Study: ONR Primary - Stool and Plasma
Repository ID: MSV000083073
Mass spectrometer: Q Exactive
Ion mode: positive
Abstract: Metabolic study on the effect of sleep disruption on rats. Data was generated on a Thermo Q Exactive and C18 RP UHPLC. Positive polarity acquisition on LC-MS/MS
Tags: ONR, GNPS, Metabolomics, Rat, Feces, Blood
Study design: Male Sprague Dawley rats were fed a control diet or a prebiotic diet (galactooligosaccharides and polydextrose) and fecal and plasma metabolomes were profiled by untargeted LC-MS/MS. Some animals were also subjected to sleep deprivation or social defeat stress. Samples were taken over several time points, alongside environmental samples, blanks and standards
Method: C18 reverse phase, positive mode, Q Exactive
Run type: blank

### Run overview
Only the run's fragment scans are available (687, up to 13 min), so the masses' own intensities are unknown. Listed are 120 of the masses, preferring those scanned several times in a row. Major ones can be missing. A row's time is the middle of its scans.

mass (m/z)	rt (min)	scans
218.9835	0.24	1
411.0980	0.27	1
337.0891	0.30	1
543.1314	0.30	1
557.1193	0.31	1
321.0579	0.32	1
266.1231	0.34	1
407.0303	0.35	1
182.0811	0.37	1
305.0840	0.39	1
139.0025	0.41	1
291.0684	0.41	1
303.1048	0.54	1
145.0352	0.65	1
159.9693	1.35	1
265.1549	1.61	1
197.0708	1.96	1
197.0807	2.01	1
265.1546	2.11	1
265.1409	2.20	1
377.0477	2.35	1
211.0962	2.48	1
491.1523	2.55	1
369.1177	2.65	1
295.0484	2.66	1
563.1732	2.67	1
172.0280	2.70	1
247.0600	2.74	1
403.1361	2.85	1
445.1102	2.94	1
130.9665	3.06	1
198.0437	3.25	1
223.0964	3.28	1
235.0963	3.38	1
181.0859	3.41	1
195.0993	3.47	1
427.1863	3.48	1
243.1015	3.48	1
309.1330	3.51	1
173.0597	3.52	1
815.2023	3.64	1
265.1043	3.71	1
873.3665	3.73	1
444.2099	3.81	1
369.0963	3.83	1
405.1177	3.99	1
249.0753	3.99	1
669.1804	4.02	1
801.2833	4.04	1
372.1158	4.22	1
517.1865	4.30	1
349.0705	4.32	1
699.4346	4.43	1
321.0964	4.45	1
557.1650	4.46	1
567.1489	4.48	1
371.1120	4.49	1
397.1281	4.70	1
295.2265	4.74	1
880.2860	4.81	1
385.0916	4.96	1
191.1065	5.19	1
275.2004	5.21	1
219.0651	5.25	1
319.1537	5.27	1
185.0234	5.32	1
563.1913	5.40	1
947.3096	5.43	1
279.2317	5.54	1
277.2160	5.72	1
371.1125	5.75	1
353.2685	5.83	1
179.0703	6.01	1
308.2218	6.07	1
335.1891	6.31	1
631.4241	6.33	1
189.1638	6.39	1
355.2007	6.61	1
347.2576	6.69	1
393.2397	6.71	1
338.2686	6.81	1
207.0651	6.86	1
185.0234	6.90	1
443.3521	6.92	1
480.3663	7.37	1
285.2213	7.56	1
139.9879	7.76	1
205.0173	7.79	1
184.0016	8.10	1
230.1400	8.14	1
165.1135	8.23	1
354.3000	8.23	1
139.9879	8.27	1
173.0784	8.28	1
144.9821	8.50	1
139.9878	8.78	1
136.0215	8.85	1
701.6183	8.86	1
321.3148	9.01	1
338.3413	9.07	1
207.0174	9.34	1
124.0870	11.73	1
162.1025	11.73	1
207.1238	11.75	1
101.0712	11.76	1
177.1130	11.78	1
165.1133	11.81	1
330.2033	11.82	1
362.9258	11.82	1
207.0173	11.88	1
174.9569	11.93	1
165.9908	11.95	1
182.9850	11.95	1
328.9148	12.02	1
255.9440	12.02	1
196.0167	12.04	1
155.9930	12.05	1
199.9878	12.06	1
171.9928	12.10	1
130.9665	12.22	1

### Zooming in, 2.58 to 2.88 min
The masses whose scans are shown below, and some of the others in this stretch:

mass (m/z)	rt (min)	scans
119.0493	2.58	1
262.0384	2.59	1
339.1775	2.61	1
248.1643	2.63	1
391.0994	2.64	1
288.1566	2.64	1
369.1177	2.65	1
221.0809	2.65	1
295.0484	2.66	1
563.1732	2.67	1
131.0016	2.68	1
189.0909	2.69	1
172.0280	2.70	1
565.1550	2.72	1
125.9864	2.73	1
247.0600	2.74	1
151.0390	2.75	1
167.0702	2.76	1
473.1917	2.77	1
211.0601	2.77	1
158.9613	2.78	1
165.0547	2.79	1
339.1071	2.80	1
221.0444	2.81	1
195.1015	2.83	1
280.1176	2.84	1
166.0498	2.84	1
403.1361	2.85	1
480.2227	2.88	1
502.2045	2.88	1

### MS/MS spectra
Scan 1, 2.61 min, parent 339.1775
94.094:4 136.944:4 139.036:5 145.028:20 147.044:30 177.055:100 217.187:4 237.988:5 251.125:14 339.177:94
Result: Formula candidates: C16H28NaO6+, score 0.24.

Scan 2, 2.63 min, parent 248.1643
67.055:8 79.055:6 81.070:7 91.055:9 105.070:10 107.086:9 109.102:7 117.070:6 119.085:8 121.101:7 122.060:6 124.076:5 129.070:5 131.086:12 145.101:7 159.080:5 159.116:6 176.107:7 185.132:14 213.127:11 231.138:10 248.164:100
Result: Composition C15H22NO2+; not identified further.
Structure candidates for C15H21NO2 [M+H]+, most likely first: C=C1CCCC2(C)CC3(O)NC(=O)C(C)=C3CC12 6% | CC1=C2CC3(C)C(C)CCC(=O)C3CC2NC1=O 4% | other 90%
Peak assignments: 67.055 C5H7+ | 79.055 C6H7+ | 81.070 C6H9+ | 91.055 C7H7+ | 105.070 C8H9+ | 107.086 C8H11+ | 109.102 C8H13+ | 117.070 C9H9+ | 119.085 C9H11+ | 121.101 C9H13+ | 122.060 C7H8NO+ | 124.076 C7H10NO+ | 129.070 C10H9+ | 131.086 C10H11+ | 145.101 C11H13+ | 159.080 C11H11O+ | 159.116 C12H15+ | 176.107 C11H14NO+ | 185.132 C14H17+ | 213.127 C15H17O+ | 231.138 C15H19O2+ | 248.164 C15H22NO2+ precursor

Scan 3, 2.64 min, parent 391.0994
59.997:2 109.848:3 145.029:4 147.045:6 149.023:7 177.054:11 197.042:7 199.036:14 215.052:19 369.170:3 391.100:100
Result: By mass alone: 149.023 C8H5O3+. Often a marker: 149.023 (phthalate); isomers are possible.

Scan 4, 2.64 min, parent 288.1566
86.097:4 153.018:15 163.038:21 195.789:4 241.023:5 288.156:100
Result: Best ion formula, uncertain: C15H23NNaO3+. Another ion of the same compound would help confirm this.
Peak assignments: 86.097 C5H12N+ | 163.038 C9H7O3+ | 288.156 C15H23NNaO3+ precursor

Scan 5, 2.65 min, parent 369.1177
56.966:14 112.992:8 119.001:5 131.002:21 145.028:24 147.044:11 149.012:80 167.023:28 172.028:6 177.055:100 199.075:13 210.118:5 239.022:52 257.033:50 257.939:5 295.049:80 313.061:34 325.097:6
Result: Composition C17H21O9+; not identified further. Another ion of the same compound would help confirm this. Much of the strong signal is not assigned to this ion.

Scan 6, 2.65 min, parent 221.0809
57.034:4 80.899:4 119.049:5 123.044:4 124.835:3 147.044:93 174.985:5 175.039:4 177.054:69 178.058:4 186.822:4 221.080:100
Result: Composition C12H13O4+; not identified further.
Peak assignments: 57.034 C3H5O+ | 119.049 C8H7O+ | 147.044 C9H7O2+ | 175.039 C10H7O3+ | 177.054 C10H9O3+ | 221.080 C12H13O4+ precursor

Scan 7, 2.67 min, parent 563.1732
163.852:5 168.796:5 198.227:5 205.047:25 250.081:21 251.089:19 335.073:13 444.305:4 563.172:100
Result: Ion C25H32NaO13+, likely [M+Na]+ of C25H32O13; structure open.
Peak assignments: 205.047 C9H10NaO4+ | 250.081 C11H15NaO5+• | 251.089 C11H16NaO5+ | 563.172 C25H32NaO13+ precursor

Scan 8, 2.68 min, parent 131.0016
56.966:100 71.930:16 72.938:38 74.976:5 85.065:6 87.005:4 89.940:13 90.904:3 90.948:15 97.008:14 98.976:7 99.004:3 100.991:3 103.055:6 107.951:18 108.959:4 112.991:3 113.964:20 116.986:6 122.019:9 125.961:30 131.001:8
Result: Likely inorganic or metal-containing ion.

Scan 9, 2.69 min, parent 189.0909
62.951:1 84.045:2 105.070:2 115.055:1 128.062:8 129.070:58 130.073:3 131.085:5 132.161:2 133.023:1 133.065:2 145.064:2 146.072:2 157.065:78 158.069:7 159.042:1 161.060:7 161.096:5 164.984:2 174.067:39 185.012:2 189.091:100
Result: Composition C12H13O2+; not identified further.
Peak assignments: 128.062 C10H8+• | 129.070 C10H9+ | 131.085 C10H11+ | 157.065 C11H9O+ | 161.060 C10H9O2+ | 161.096 C11H13O+ | 174.067 C11H10O2+• | 189.091 C12H13O2+ precursor

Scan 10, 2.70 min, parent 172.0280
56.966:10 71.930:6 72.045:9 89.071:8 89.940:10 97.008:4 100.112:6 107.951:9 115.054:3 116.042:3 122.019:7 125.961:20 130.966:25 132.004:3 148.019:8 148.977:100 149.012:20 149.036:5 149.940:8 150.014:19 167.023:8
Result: Likely inorganic or metal-containing ion.

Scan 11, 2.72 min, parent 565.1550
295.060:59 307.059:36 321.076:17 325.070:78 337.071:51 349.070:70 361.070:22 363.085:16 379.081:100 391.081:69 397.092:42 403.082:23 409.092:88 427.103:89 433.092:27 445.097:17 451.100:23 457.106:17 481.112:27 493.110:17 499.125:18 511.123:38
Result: Isoschaftoside, C26H28O14, [M+H]+, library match (level 2). SMILES O=c1cc(-c2ccc(O)cc2)oc2c(C3OC(CO)C(O)C(O)C3O)c(O)c(C3OCC(O)C(O)C3O)c(O)c12 The isomer Schaftoside (O=c1cc(-c2ccc(O)cc2)oc2c(C3OCC(O)C(O)C3O)c(O)c(C3OC(CO)C(O)C(O)C3O)c(O)c12) fits about as well.
Peak assignments: 295.060 C17H11O5+ | 321.076 C19H13O5+ | 325.070 C18H13O6+ | 337.071 C19H13O6+ | 397.092 C21H17O8+ | 403.082 C23H15O7+ | 427.103 C22H19O9+ | 433.092 C24H17O8+ | 481.112 C25H21O10+ | 499.125 C25H23O11+ | 511.123 C26H23O11+

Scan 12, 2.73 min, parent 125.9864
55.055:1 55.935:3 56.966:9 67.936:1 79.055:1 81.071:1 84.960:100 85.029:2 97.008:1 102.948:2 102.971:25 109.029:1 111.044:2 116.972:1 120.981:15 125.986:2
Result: Likely calcium adduct ion: CaC3H4NO2+.

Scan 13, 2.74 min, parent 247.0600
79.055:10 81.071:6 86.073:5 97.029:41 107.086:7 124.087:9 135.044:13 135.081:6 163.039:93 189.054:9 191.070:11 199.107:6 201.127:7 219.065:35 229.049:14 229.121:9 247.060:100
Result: Composition C13H11O5+; not identified further.
Peak assignments: 79.055 C6H7+ | 97.029 C5H5O2+ | 135.044 C8H7O2+ | 163.039 C9H7O3+ | 189.054 C11H9O3+ | 191.070 C11H11O3+ | 219.065 C12H11O4+ | 247.060 C13H11O5+ precursor

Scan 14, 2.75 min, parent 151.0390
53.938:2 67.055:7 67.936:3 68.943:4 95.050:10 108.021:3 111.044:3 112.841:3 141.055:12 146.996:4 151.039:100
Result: Composition C8H7O3+; not identified further.

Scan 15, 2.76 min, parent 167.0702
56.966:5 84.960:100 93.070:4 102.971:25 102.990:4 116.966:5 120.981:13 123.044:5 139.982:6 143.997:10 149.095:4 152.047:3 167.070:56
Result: Composition C9H11O3+; not identified further. A better scan would help confirm this. Much of the strong signal is not assigned to this ion.

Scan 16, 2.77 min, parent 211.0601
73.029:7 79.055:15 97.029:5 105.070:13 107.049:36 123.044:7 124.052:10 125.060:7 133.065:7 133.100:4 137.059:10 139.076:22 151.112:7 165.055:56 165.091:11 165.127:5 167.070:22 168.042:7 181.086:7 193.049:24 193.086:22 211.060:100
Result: Composition C10H11O5+; not identified further.
Peak assignments: 73.029 C3H5O2+ | 79.055 C6H7+ | 97.029 C5H5O2+ | 105.070 C8H9+ | 107.049 C7H7O+ | 123.044 C7H7O2+ | 124.052 C7H8O2+• | 125.060 C7H9O2+ | 133.065 C9H9O+ | 137.059 C8H9O2+ | 139.076 C8H11O2+ | 165.055 C9H9O3+ | 167.070 C9H11O3+ | 168.042 C8H8O4+• | 193.049 C10H9O4+ | 211.060 C10H11O5+ precursor

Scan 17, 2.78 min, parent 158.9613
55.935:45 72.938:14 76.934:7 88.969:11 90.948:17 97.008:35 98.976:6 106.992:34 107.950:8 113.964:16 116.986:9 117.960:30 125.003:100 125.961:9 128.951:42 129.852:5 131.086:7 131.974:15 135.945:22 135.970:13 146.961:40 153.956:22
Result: Likely salt cluster ion.

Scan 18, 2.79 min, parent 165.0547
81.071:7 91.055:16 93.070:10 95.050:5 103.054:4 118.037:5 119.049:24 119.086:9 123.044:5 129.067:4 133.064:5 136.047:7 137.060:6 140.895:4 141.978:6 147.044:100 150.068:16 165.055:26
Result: Composition C9H9O3+; not identified further.
Peak assignments: 81.071 C6H9+ | 91.055 C7H7+ | 93.070 C7H9+ | 95.050 C6H7O+ | 103.054 C8H7+ | 119.049 C8H7O+ | 123.044 C7H7O2+ | 137.060 C8H9O2+ | 147.044 C9H7O2+ | 165.055 C9H9O3+ precursor

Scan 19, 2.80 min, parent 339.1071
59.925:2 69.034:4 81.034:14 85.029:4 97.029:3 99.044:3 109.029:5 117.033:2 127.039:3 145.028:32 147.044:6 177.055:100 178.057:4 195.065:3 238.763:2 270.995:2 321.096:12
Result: Composition C16H19O8+; not identified further.
Peak assignments: 81.034 C5H5O+ | 85.029 C4H5O2+ | 109.029 C6H5O2+ | 145.028 C9H5O2+ | 147.044 C9H7O2+ | 177.055 C10H9O3+

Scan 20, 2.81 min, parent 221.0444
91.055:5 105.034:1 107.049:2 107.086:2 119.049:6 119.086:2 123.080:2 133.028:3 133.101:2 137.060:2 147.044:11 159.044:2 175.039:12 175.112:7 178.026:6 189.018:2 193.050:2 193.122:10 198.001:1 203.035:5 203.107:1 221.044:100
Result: Ion C11H9O5+, likely [M+H]+ of C11H8O5; structure open.
Peak assignments: 91.055 C7H7+ | 105.034 C7H5O+ | 107.049 C7H7O+ | 119.049 C8H7O+ | 133.028 C8H5O2+ | 137.060 C8H9O2+ | 147.044 C9H7O2+ | 159.044 C10H7O2+ | 175.039 C10H7O3+ | 178.026 C9H6O4+• | 193.050 C10H9O4+ | 203.035 C11H7O4+ | 221.044 C11H9O5+ precursor

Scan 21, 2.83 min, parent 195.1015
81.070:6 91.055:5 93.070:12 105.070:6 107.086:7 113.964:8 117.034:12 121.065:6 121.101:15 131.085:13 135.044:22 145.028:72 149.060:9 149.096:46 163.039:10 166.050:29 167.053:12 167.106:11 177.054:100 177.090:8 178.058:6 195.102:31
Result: Ion C11H15O3+, likely [M+H]+ of C11H14O3; structure open. Much of the strong signal is not assigned to this ion.

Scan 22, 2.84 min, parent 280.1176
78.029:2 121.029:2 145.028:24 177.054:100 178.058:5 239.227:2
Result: Composition C14H18NO5+; not identified further.
Peak assignments: 145.028 C9H5O2+ | 177.054 C10H9O3+

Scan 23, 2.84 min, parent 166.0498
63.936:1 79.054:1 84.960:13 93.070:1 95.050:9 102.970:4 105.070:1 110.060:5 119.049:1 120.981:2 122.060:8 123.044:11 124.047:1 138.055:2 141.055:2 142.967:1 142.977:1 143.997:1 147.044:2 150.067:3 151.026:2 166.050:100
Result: Ion C8H8NO3+, likely [M+H]+ of C8H7NO3; structure open. A better scan would help confirm this.
Structure candidates for C8H7NO3 [M+H]+, most likely first: Coixol, COc1ccc2nc(O)oc2c1 26% | 5-methoxy-3H-1,3-benzoxazol-2-one, COc1ccc2oc(=O)[nH]c2c1 5% | other 69%
Peak assignments: 79.054 C6H7+ | 95.050 C6H7O+ | 110.060 C6H8NO+ | 122.060 C7H8NO+ | 123.044 C7H7O2+ | 138.055 C7H8NO2+ | 151.026 C7H5NO3+• | 166.050 C8H8NO3+ precursor

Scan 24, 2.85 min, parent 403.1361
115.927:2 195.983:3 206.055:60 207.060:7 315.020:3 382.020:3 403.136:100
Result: Best ion formula, uncertain: C19H24NaO8+.
Structure candidates for C19H24O8 [M+Na]+, most likely first: COc1cc(OC)c(OC(CO)C(O)c2ccc(O)c(OC)c2)c(OC)c1 (in silico) 6% | COc1cc(C(O)C(CO)Oc2c(OC)cc(CO)cc2OC)ccc1O 4% | other 90%
Peak assignments: 206.055 C9H11NaO4+• | 403.136 C19H24NaO8+ precursor

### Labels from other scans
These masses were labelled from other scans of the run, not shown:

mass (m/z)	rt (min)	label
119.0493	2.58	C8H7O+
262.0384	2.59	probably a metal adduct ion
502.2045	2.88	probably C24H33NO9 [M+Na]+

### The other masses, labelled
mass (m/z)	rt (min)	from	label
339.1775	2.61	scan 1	not assigned
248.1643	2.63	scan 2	C15H22NO2+
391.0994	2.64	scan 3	not assigned
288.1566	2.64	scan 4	tentatively C15H23NNaO3+
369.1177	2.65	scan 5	probably C17H21O9+ (the spectrum may be mixed)
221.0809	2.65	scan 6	C12H13O4+
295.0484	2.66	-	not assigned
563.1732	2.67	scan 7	probably C25H32O13 [M+Na]+
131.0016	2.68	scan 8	probably an inorganic or metal-containing ion
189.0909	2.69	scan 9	C12H13O2+
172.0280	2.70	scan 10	probably an inorganic or metal-containing ion
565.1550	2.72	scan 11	putatively Isoschaftoside or an isomer, C26H28O14 [M+H]+
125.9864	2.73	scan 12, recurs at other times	probably a calcium adduct ion (perhaps background, or a peak's tail)
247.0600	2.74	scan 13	C13H11O5+
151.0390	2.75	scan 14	probably C8H7O3+
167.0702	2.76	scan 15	probably C9H11O3+ (the spectrum may be mixed)
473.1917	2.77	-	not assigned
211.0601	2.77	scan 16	C10H11O5+
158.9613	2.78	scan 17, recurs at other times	probably a salt cluster ion (perhaps background, or a peak's tail)
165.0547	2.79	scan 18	C9H9O3+
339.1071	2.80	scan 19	C16H19O8+
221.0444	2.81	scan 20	probably C11H8O5 [M+H]+
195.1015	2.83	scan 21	probably C11H14O3 [M+H]+ (the spectrum may be mixed)
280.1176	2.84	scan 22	C14H18NO5+
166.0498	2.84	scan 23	probably C8H7NO3 [M+H]+
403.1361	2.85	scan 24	tentatively C19H24NaO8+
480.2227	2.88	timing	probably [M+H]+ of the molecule that gives 502.2045 (C24H33NO9)

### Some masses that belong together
- At 2.88 min, 2 masses probably come from one molecule, C24H33NO9: 502.2045 [M+Na]+ and 480.2227 [M+H]+.